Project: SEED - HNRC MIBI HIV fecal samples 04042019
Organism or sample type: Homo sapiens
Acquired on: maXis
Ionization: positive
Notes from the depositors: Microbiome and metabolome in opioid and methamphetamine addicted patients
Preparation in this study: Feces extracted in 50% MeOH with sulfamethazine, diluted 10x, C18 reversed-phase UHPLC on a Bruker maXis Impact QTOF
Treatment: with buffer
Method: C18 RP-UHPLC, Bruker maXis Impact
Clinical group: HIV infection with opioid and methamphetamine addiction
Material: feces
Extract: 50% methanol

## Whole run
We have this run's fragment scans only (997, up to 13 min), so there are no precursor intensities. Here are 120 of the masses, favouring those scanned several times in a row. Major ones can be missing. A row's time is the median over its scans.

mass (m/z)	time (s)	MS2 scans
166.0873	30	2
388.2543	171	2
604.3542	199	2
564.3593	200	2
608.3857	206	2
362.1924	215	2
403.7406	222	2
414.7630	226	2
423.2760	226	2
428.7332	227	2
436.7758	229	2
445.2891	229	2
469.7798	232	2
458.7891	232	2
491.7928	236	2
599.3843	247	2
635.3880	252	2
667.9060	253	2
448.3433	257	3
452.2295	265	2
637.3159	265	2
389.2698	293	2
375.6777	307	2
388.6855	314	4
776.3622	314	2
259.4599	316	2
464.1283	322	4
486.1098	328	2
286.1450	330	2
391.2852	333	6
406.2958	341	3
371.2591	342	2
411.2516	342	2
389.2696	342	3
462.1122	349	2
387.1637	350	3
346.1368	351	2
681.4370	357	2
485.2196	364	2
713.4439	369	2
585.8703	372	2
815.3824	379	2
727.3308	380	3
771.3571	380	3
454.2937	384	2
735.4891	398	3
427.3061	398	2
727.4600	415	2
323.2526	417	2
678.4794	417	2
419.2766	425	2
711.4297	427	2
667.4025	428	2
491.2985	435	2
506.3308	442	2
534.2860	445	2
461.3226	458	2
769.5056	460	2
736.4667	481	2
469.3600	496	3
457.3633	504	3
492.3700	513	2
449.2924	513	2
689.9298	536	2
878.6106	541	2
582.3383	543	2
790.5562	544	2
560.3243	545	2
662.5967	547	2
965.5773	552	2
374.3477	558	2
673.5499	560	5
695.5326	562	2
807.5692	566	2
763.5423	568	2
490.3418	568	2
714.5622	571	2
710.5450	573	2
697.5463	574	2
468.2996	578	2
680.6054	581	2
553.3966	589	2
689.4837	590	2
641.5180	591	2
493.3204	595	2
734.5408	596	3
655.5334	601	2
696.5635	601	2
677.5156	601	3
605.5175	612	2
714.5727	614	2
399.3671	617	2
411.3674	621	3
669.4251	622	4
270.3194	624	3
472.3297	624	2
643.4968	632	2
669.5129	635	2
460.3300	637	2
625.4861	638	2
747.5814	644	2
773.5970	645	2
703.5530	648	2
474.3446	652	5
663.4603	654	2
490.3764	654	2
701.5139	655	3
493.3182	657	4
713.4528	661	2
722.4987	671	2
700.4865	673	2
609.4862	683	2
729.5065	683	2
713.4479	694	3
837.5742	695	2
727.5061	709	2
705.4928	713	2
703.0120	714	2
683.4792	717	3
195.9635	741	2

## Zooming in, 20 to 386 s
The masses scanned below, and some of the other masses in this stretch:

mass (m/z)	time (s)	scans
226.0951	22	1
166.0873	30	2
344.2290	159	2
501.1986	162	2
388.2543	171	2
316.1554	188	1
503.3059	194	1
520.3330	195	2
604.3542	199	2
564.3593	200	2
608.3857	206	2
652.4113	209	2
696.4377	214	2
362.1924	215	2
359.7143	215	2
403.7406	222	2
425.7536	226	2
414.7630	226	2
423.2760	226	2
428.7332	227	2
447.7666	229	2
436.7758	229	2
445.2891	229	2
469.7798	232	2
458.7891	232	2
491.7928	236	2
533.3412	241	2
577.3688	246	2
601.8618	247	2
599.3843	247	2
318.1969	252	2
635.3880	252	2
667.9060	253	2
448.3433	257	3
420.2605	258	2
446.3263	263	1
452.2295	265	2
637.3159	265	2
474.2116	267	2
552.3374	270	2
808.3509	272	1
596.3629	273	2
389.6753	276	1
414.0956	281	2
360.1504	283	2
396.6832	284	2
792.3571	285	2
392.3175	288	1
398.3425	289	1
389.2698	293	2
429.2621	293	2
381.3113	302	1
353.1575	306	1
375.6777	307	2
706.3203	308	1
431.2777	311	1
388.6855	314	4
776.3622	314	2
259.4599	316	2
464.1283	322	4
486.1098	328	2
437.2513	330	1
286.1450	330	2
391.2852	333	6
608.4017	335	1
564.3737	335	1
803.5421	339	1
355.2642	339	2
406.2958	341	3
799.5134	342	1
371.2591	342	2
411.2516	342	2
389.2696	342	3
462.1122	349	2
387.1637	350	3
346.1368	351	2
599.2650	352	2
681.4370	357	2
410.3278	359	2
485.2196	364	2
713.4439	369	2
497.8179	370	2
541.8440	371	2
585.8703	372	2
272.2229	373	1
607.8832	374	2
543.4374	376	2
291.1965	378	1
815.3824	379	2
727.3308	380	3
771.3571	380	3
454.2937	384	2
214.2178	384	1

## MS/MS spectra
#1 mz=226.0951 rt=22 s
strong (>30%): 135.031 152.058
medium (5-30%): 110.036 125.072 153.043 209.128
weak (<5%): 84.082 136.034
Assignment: [M+H]+, C8H11N5O3, Nc1nc2c(ncn2COCCO)c(=O)[nH]1, Acyclovir [level 2]. Class: Imidazopyrimidines.
Peak formulas, by exact mass: 152.058 C5H6N5O+ protonated guanine | 135.031 C5H3N4O+ | 110.036 C4H4N3O+

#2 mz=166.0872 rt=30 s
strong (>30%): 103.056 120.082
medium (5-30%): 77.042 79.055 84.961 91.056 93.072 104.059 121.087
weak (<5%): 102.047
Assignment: C9H11NO2, seen as [M+H]+. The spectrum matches Phenylalanine, NC(Cc1ccccc1)C(=O)O (MSI level 2). Belongs to Organic acids and derivatives / Carboxylic acids and derivatives.
Peak formulas, by exact mass: 120.082 C8H10N+ phenylalanine immonium | 93.072 C7H9+ (piece *Cc1ccccc1) | 79.055 C6H7+ (piece *c1ccccc1)

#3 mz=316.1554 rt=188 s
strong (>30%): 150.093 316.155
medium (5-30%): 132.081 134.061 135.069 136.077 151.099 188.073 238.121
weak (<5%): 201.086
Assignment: Ion C18H22NO4+, likely [M+H]+ of C18H21NO4; structure open. Confidence 0.78.
Peak formulas, by exact mass: 316.155 precursor | 188.073 C11H10NO2+ | 150.093 C9H12NO+ | 136.077 C8H10NO+ | 135.069 C8H9NO+• | 134.061 C8H8NO+ | 132.081 C9H10N+

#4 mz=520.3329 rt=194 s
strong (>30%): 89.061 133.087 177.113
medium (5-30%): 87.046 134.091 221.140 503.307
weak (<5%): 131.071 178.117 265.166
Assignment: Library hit: undecaethylene glycol; C22H46O12; [M+NH4]+; OCCOCCOCCOCCOCCOCCOCCOCCOCCOCCOCCO. Isomers are not excluded. (Organic oxygen compounds > Organooxygen compounds).
Peak formulas, by exact mass: 503.307 C22H47O12+ | 221.140 C10H21O5+ (piece *CCOCCOCCOCCOCCO) | 177.113 C8H17O4+ (piece *CCOCCOCCOCCO) | 133.087 C6H13O3+ (piece *CCOCCOCCO) | 131.071 C6H11O3+ | 89.061 C4H9O2+ (piece *CCOCCO)

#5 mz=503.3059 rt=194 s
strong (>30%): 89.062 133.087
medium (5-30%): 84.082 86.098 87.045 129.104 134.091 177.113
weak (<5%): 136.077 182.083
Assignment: Appears at about the same time as scan 4, and together they fit one molecule, C22H46O12, as [M+NH4]+ there and [M+H]+ here. [M+H]+, C22H46O12, OCCOCCOCCOCCOCCOCCOCCOCCOCCOCCOCCO, undecaethylene glycol [level 2]. Compound class: Organic oxygen compounds > Organooxygen compounds.
Peak formulas, by exact mass: 177.113 C8H17O4+ (piece *CCOCCOCCOCCO) | 133.087 C6H13O3+ (piece *CCOCCOCCO) | 87.045 C4H7O2+

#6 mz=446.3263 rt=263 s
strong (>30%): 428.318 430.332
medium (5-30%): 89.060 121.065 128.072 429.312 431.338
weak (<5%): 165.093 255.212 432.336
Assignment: Precursor loses H2O to 428.318. Small ions: 128.072 C6H10NO2+, 89.060 C4H9O2+.

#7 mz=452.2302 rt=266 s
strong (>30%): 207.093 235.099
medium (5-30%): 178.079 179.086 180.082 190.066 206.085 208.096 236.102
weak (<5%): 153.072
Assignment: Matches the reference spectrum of Valeryl-4-hydroxyvalsartan. Formula C24H29N5O4, ion [M+H]+, structure CC(O)CCC(=O)N(Cc1ccc(-c2ccccc2-c2nn[nH]n2)cc1)C(C(=O)O)C(C)C. Class: Organic acids and derivatives > Carboxylic acids and derivatives.
Peak formulas, by exact mass: 207.093 C14H11N2+ | 206.085 C14H10N2+• | 190.066 C14H8N+ | 180.082 C13H10N+ | 153.072 C12H9+

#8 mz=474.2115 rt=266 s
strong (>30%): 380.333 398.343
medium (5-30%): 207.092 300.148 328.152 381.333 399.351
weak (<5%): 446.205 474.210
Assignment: Elutes with scan 7, and the two masses fit one molecule, C24H29N5O4, as [M+H]+ there and [M+Na]+ here. That would make the ion C24H29N5NaO4+.

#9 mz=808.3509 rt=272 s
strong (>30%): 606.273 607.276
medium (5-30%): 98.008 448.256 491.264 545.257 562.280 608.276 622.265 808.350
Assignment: Ion C40H54N7O7S2+, likely [M+H]+ of C40H53N7O7S2; structure open. Confidence 0.84. Likely class: Carboxylic acids and derivatives.
Chance of each structure for C40H53N7O7S2 [M+H]+: 8% CN(Cc1csc(C(C)(C)OO)n1)C(=O)NC(CCN1CCOCC1)C(=O)NC(CCC(Cc1ccccc1)NC(=O)OCc1cncs1)Cc1ccccc1 (in silico) | 7% CN(Cc1csc(C(C)(O)CO)n1)C(=O)NC(CCN1CCOCC1)C(=O)NC(CCC(Cc1ccccc1)NC(=O)OCc1cncs1)Cc1ccccc1 (in silico) | 85% none of these

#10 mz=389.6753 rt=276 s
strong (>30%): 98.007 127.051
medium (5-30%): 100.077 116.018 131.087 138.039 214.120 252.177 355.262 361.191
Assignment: Small ions: 131.087 C10H11+, 127.051 C5H7N2O2+, 100.077 C5H10NO+.

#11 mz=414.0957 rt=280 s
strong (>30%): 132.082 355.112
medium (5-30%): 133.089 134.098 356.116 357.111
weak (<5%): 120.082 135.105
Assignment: Small ions: 134.098 C9H12N+, 132.082 C9H10N+.

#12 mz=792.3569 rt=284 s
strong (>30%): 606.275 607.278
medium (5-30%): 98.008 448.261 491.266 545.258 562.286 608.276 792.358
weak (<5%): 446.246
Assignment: [M+H]+ of C40H53N7O6S2; best candidate, uncertain: CN(Cc1csc(C(C)(C)O)n1)C(=O)NC(CCN1CCOCC1)C(=O)NC(CCC(Cc1ccccc1)NC(=O)OCc1cncs1)Cc1ccccc1. Confidence 0.60. Likely class: Carboxylic acids and derivatives.
Chance of each structure for C40H53N7O6S2 [M+H]+: 60% CN(Cc1csc(C(C)(C)O)n1)C(=O)NC(CCN1CCOCC1)C(=O)NC(CCC(Cc1ccccc1)NC(=O)OCc1cncs1)Cc1ccccc1 | 4% CC(CO)c1nc(CN(C)C(=O)NC(CCN2CCOCC2)C(=O)NC(CCC(Cc2ccccc2)NC(=O)OCc2cncs2)Cc2ccccc2)cs1 (in silico) | 36% none of these

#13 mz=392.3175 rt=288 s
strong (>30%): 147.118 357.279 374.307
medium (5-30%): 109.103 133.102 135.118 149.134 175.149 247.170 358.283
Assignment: The ion is C24H42NO3+. Confidence 1.00. Likely class: Steroids and steroid derivatives.
Peak formulas, by exact mass: 374.307 C24H40NO2+ | 247.170 C16H23O2+ | 175.149 C13H19+ | 149.134 C11H17+ | 147.118 C11H15+ | 135.118 C10H15+ | 133.102 C10H13+ | 109.103 C8H13+

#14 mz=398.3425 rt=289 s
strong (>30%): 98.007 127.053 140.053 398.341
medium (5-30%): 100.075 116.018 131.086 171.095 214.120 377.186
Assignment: Small ions: 131.086 C10H11+.

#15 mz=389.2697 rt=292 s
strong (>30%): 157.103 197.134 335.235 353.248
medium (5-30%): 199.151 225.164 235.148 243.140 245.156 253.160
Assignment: The ion is C24H37O4+. A better scan would help confirm this.

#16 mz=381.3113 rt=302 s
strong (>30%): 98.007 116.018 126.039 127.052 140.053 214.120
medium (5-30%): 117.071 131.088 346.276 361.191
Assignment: Precursor loses H2O + NH3 to 346.276. Small ions: 117.071 C9H9+.

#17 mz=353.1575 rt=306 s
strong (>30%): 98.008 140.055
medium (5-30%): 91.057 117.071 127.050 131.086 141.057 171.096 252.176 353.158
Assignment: Small ions: 131.086 C10H11+, 117.071 C9H9+.

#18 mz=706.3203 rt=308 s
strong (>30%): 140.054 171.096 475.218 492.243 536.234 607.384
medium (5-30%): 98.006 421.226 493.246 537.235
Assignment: Ion C36H48N7O4S2+, likely [M+H]+ of C36H47N7O4S2; structure open. Confidence 0.97. Likely class: Carboxylic acids and derivatives.
Peak formulas, by exact mass: 171.096 C8H15N2S+ | 140.054 C7H10NS+ | 98.006 C4H4NS+
Chance of each structure for C36H47N7O4S2 [M+H]+: 50% CC(C)c1nc(CN(C)C(=O)NC(CCN)C(=O)NC(CCC(Cc2ccccc2)NC(=O)OCc2cncs2)Cc2ccccc2)cs1 | 50% none of these

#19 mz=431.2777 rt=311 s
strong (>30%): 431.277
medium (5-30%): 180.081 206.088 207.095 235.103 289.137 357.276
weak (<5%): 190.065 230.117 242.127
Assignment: The ion is C24H40NaO5+. This ion alone may not settle the call.

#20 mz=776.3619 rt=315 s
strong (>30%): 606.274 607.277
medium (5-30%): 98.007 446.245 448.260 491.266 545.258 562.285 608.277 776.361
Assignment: Cobicistat, CC(C)c1nc(CN(C)C(=O)NC(CCN2CCOCC2)C(=O)NC(CCC(Cc2ccccc2)NC(=O)OCc2cncs2)Cc2ccccc2)cs1; C40H53N7O5S2, [M+H]+. No standard was run. Confidence 0.93. Likely class: Carboxylic acids and derivatives.
Peak formulas, by exact mass: 776.361 precursor | 98.007 C4H4NS+ (piece *Cc1cncs1)
Chance of each structure for C40H53N7O5S2 [M+H]+: 93% Cobicistat, CC(C)c1nc(CN(C)C(=O)NC(CCN2CCOCC2)C(=O)NC(CCC(Cc2ccccc2)NC(=O)OCc2cncs2)Cc2ccccc2)cs1 | 7% none of these

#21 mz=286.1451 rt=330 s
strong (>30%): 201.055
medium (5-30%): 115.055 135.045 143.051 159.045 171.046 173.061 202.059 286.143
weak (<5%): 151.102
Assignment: [M+H]+, C17H19NO3, O=C(C=CC=Cc1ccc2c(c1)OCO2)N1CCCCC1, Piperine [level 2] Stereochemistry is not determined. (Alkaloids and derivatives).
Peak formulas, by exact mass: 286.143 precursor | 201.055 C12H9O3+ (piece *C(=O)C=CC=Cc1ccc2c(c1)OCO2) | 173.061 C11H9O2+ (piece *C=CC=Cc1ccc2c(c1)OCO2) | 171.046 C11H7O2+ | 159.045 C10H7O2+ | 143.051 C10H7O+ | 135.045 C8H7O2+ | 115.055 C9H7+

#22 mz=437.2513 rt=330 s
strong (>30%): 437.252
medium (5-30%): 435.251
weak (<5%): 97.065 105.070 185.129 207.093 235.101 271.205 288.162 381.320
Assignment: Best ion formula, uncertain: C22H38NaO7+. This ion alone may not settle the call.

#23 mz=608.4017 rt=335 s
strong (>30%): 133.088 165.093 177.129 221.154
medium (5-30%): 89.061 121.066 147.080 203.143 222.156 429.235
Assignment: Ion C30H58NO11+, likely [M+NH4]+ of C30H54O11; structure open. Confidence 0.96. Likely class: Benzene and substituted derivatives.
Peak formulas, by exact mass: 429.235 C18H37O11+ | 221.154 C14H21O2+ | 177.129 C12H17O+ | 165.093 C10H13O2+ | 121.066 C8H9O+ | 89.061 C4H9O2+
Chance of each structure for C30H54O11 [M+NH4]+: 20% CC(C)(C)c1ccc(OCCOCCOCCOCCOCCOCCOCCOCCOCCOCCO)cc1 (in silico) | 6% CCCCc1ccc(OCCOCCOCCOCCOCCOCCOCCOCCOCCOCCO)cc1 | 74% none of these

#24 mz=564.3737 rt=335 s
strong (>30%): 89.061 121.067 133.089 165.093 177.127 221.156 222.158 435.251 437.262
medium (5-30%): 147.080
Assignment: The ion is C28H54NO10+. A better scan would help confirm this.

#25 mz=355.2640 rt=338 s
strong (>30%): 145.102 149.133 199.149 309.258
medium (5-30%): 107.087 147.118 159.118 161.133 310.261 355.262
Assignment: The ion is C24H35O2+. Confidence 1.00. Likely class: Steroids and steroid derivatives. May be an in-source fragment.
Peak formulas, by exact mass: 355.262 precursor | 199.149 C15H19+ | 161.133 C12H17+ | 159.118 C12H15+ | 149.133 C11H17+ | 147.118 C11H15+ | 145.102 C11H13+ | 107.087 C8H11+

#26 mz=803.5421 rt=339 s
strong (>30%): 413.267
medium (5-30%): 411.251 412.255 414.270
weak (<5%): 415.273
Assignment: The ion is C48H76NaO8+. Confidence 1.00. Likely class: Steroids and steroid derivatives.
Peak formulas, by exact mass: 413.267 C24H38NaO4+

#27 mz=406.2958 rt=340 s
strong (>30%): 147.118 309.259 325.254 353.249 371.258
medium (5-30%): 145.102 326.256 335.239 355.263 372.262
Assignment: Ion C24H40NO4+, likely [M+NH4]+ of C24H36O4; structure open. Confidence 0.95. Likely class: Steroids and steroid derivatives.
Peak formulas, by exact mass: 353.249 C24H33O2+ | 335.239 C24H31O+ | 325.254 C23H33O+ | 309.259 C23H33+ | 147.118 C11H15+ | 145.102 C11H13+
Chance of each structure for C24H36O4 [M+NH4]+: 45% 3,12-Diketocholanic acid, CC(CCC(=O)O)C1CCC2C3CCC4CC(=O)CCC4(C)C3CC(=O)C12C | 7% 3,7-Diketocholanic acid, CC(CCC(=O)O)C1CCC2C3C(=O)CC4CC(=O)CCC4(C)C3CCC12C | 48% none of these

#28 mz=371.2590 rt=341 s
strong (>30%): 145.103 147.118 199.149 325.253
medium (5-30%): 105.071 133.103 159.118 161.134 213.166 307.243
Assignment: Comes out with scan 27, and together they fit one molecule, C24H36O4, as [M+NH4]+ there and [M+H-H2O]+ here. So this ion is probably C24H35O3+.
Peak formulas, by exact mass: 307.243 C23H31+ | 213.166 C16H21+ | 199.149 C15H19+ | 161.134 C12H17+ | 159.118 C12H15+ | 147.118 C11H15+ | 145.103 C11H13+ | 133.103 C10H13+ | 105.071 C8H9+
Chance of each structure for C24H34O3 [M+H]+: 10% CC(CCC(=O)O)C1CCC2C3C=CC4C=CCCC4(C)C3CC(=O)C12C (in silico) | 4% 3-Oxo-5beta-chola-8(14),11-dien-24-oic Acid, CC(CCC(=O)O)C1CCC2=C3CCC4CC(=O)CCC4(C)C3C=CC21C | 86% none of these

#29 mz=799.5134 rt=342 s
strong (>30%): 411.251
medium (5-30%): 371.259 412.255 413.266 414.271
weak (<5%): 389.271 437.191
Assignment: Appears at about the same time as scan 27, and the two masses fit one molecule, C24H36O4, as [M+NH4]+ there and [2M+Na]+ here. That would make the ion C48H72NaO8+.

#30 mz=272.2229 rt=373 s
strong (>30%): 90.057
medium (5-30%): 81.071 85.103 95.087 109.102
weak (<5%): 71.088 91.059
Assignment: Level 2: C15H29NO3 | [M+H]+ | CCCCCCCCCCCC(=O)NC(C)C(=O)O Alternative with the same formula: N-Dodecanoyl-N-methylglycine.
Peak formulas, by exact mass: 109.102 C8H13+ | 95.087 C7H11+ | 90.057 C3H8NO2+ | 81.071 C6H9+

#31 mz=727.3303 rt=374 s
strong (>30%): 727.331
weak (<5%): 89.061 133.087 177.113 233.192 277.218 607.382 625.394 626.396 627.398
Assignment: Small ions: 133.087 C6H13O3+, 89.061 C4H9O2+. Often a marker: 133.087 (polyethylene glycol unit), 89.061 (polyethylene glycol unit); isomers are possible.

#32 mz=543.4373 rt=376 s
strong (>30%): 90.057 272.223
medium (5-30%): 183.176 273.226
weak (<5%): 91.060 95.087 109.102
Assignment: Appears at about the same time as scan 30, and the two masses fit one molecule, C15H29NO3, as [M+H]+ there and [2M+H]+ here. That would make the ion C30H59N2O6+.
Peak formulas, by exact mass: 272.223 C15H30NO3+ | 183.176 C12H23O+ | 109.102 C8H13+ | 95.087 C7H11+ | 90.057 C3H8NO2+

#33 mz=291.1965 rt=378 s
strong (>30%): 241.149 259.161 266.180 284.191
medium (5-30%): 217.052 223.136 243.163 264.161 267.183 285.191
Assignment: Precursor loses C5H8 to 223.136.

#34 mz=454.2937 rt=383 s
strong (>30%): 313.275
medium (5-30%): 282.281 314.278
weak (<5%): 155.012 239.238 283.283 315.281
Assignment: lysophosphatidylethanolamine; LPE 16:0; C21H44NO7P; [M+H]+.
Peak formulas, by exact mass: 313.275 C19H37O3+ | 282.281 C18H36NO+ | 239.238 C16H31O+ | 155.012 C3H8O5P+

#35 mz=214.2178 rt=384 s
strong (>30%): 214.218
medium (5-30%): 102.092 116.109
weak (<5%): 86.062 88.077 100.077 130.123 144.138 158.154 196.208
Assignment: Ion C13H28NO+, likely [M+H]+ of C13H27NO; structure open. Confidence 0.98. Likely class: Fatty Acyls.
Peak formulas, by exact mass: 214.218 precursor | 196.208 C13H26N+ | 130.123 C7H16NO+ | 116.109 C6H14NO+ | 102.092 C5H12NO+ | 100.077 C5H10NO+ | 88.077 C4H10NO+
Chance of each structure for C13H27NO [M+H]+: 13% N-methyldodecanamide, CCCCCCCCCCCC(=O)NC | 6% Tridecanamide, CCCCCCCCCCCCC(N)=O | 81% none of these

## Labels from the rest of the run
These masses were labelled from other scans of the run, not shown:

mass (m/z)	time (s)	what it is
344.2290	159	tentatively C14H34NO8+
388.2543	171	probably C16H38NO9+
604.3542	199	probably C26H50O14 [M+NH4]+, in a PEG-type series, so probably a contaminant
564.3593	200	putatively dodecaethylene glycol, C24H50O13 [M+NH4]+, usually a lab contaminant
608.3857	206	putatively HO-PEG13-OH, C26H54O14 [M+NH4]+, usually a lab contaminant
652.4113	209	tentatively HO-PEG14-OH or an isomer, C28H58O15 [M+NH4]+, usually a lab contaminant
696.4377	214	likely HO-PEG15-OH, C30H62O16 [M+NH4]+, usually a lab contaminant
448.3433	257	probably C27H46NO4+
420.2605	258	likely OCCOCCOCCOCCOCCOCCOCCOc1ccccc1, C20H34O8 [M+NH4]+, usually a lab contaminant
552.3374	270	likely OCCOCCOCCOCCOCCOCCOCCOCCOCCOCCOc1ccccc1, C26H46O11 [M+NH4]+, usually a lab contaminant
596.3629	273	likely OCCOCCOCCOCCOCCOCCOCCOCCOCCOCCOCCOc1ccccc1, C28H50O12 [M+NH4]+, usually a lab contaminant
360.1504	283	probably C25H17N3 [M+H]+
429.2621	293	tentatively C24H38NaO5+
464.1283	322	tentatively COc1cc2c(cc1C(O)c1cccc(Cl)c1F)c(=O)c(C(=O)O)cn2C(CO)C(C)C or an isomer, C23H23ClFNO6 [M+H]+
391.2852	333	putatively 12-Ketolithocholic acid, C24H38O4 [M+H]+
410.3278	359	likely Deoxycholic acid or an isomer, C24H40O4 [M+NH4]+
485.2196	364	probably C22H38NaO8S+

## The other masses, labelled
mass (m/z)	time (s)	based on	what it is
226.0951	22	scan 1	putatively Acyclovir, C8H11N5O3 [M+H]+
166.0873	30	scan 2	putatively Phenylalanine, C9H11NO2 [M+H]+
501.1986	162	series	likely a PEG-type polymer or detergent, one of a series with steps of C2H4O
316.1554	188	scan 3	probably C18H21NO4 [M+H]+
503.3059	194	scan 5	putatively undecaethylene glycol, C22H46O12 [M+H]+, usually a lab contaminant
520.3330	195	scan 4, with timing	probably [M+NH4]+ of the molecule that gives 503.3059 (putatively undecaethylene glycol), usually a lab contaminant
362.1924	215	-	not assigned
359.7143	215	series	likely a PEG-type polymer or detergent, one of a series with steps of C2H4O
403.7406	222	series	likely a PEG-type polymer or detergent, one of a series with steps of C2H4O
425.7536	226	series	likely a PEG-type polymer or detergent, one of a series with steps of C2H4O
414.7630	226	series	likely a PEG-type polymer or detergent, one of a series with steps of C2H4O
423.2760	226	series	likely a PEG-type polymer or detergent, one of a series with steps of C2H4O
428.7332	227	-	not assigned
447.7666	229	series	likely a PEG-type polymer or detergent, one of a series with steps of C2H4O
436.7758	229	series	likely a PEG-type polymer or detergent, one of a series with steps of C2H4O
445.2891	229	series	likely a PEG-type polymer or detergent, one of a series with steps of C2H4O
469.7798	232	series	likely a PEG-type polymer or detergent, one of a series with steps of C2H4O
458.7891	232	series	likely a PEG-type polymer or detergent, one of a series with steps of C2H4O
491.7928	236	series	likely a PEG-type polymer or detergent, one of a series with steps of C2H4O
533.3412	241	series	likely a PEG-type polymer or detergent, one of a series with steps of C2H4O
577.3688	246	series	likely a PEG-type polymer or detergent, one of a series with steps of C2H4O
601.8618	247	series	likely a PEG-type polymer or detergent, one of a series with steps of C2H4O
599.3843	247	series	likely a PEG-type polymer or detergent, one of a series with steps of C2H4O
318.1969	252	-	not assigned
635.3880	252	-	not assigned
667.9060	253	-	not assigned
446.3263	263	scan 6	not assigned
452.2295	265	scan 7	putatively Valeryl-4-hydroxyvalsartan, C24H29N5O4 [M+H]+
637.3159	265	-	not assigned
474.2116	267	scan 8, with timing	probably [M+Na]+ of the molecule that gives 452.2295 (putatively Valeryl-4-hydroxyvalsartan)
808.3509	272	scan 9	probably C40H53N7O7S2 [M+H]+
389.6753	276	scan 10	not assigned
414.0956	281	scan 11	not assigned
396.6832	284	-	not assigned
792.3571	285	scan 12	tentatively CN(Cc1csc(C(C)(C)O)n1)C(=O)NC(CCN1CCOCC1)C(=O)NC(CCC(Cc1ccccc1)NC(=O)OCc1cncs1)Cc1ccccc1, C40H53N7O6S2 [M+H]+
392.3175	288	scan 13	C24H42NO3+
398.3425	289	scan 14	not assigned
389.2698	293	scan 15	probably C24H37O4+
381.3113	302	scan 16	not assigned
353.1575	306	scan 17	not assigned
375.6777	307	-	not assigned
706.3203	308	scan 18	probably C36H47N7O4S2 [M+H]+
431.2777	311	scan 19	probably C24H40NaO5+
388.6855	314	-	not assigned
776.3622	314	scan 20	Cobicistat, C40H53N7O5S2 [M+H]+
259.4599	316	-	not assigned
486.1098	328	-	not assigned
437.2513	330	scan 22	tentatively C22H38NaO7+
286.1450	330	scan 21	putatively Piperine, C17H19NO3 [M+H]+
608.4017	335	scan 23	probably C30H54O11 [M+NH4]+
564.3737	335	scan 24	probably C28H54NO10+
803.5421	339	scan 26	C48H76NaO8+
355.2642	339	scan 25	C24H35O2+
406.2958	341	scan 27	probably C24H36O4 [M+NH4]+
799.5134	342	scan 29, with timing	probably [2M+Na]+ of the molecule that gives 406.2958 (C24H36O4)
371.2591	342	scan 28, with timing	probably [M+H-H2O]+ of the molecule that gives 406.2958 (C24H36O4)
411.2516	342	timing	probably [M+Na]+ of the molecule that gives 406.2958 (C24H36O4)
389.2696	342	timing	probably [M+H]+ of the molecule that gives 406.2958 (C24H36O4)
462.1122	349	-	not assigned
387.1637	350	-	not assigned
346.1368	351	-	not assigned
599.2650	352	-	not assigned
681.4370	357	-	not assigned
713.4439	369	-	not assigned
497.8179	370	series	likely a PEG-type polymer or detergent, one of a series with steps of C2H4O
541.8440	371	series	likely a PEG-type polymer or detergent, one of a series with steps of C2H4O
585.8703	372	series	likely a PEG-type polymer or detergent, one of a series with steps of C2H4O
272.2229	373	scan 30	putatively CCCCCCCCCCCC(=O)NC(C)C(=O)O or an isomer, C15H29NO3 [M+H]+
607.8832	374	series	likely a PEG-type polymer or detergent, one of a series with steps of C2H4O
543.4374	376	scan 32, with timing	probably [2M+H]+ of the molecule that gives 272.2229 (putatively CCCCCCCCCCCC(=O)NC(C)C(=O)O or an isomer)
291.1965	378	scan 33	not assigned
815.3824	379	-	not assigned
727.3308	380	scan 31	not assigned
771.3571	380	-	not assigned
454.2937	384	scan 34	LPE 16:0, C21H44NO7P [M+H]+
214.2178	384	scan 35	probably C13H27NO [M+H]+

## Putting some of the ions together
- At 194 s, 2 masses probably come from one molecule, putatively undecaethylene glycol (C22H46O12), usually a lab contaminant: 503.3059 [M+H]+ and 520.3330 [M+NH4]+.
- At 265 s, 2 masses probably come from one molecule, putatively Valeryl-4-hydroxyvalsartan (C24H29N5O4): 452.2295 [M+H]+ and 474.2116 [M+Na]+.
- At 341 s, 5 masses probably come from one molecule, C24H36O4: 406.2958 [M+NH4]+, 389.2696 [M+H]+, 411.2516 [M+Na]+, 371.2591 [M+H-H2O]+ and 799.5134 [2M+Na]+.
- At 373 s, 2 masses probably come from one molecule, putatively CCCCCCCCCCCC(=O)NC(C)C(=O)O or an isomer (C15H29NO3): 272.2229 [M+H]+ and 543.4374 [2M+H]+.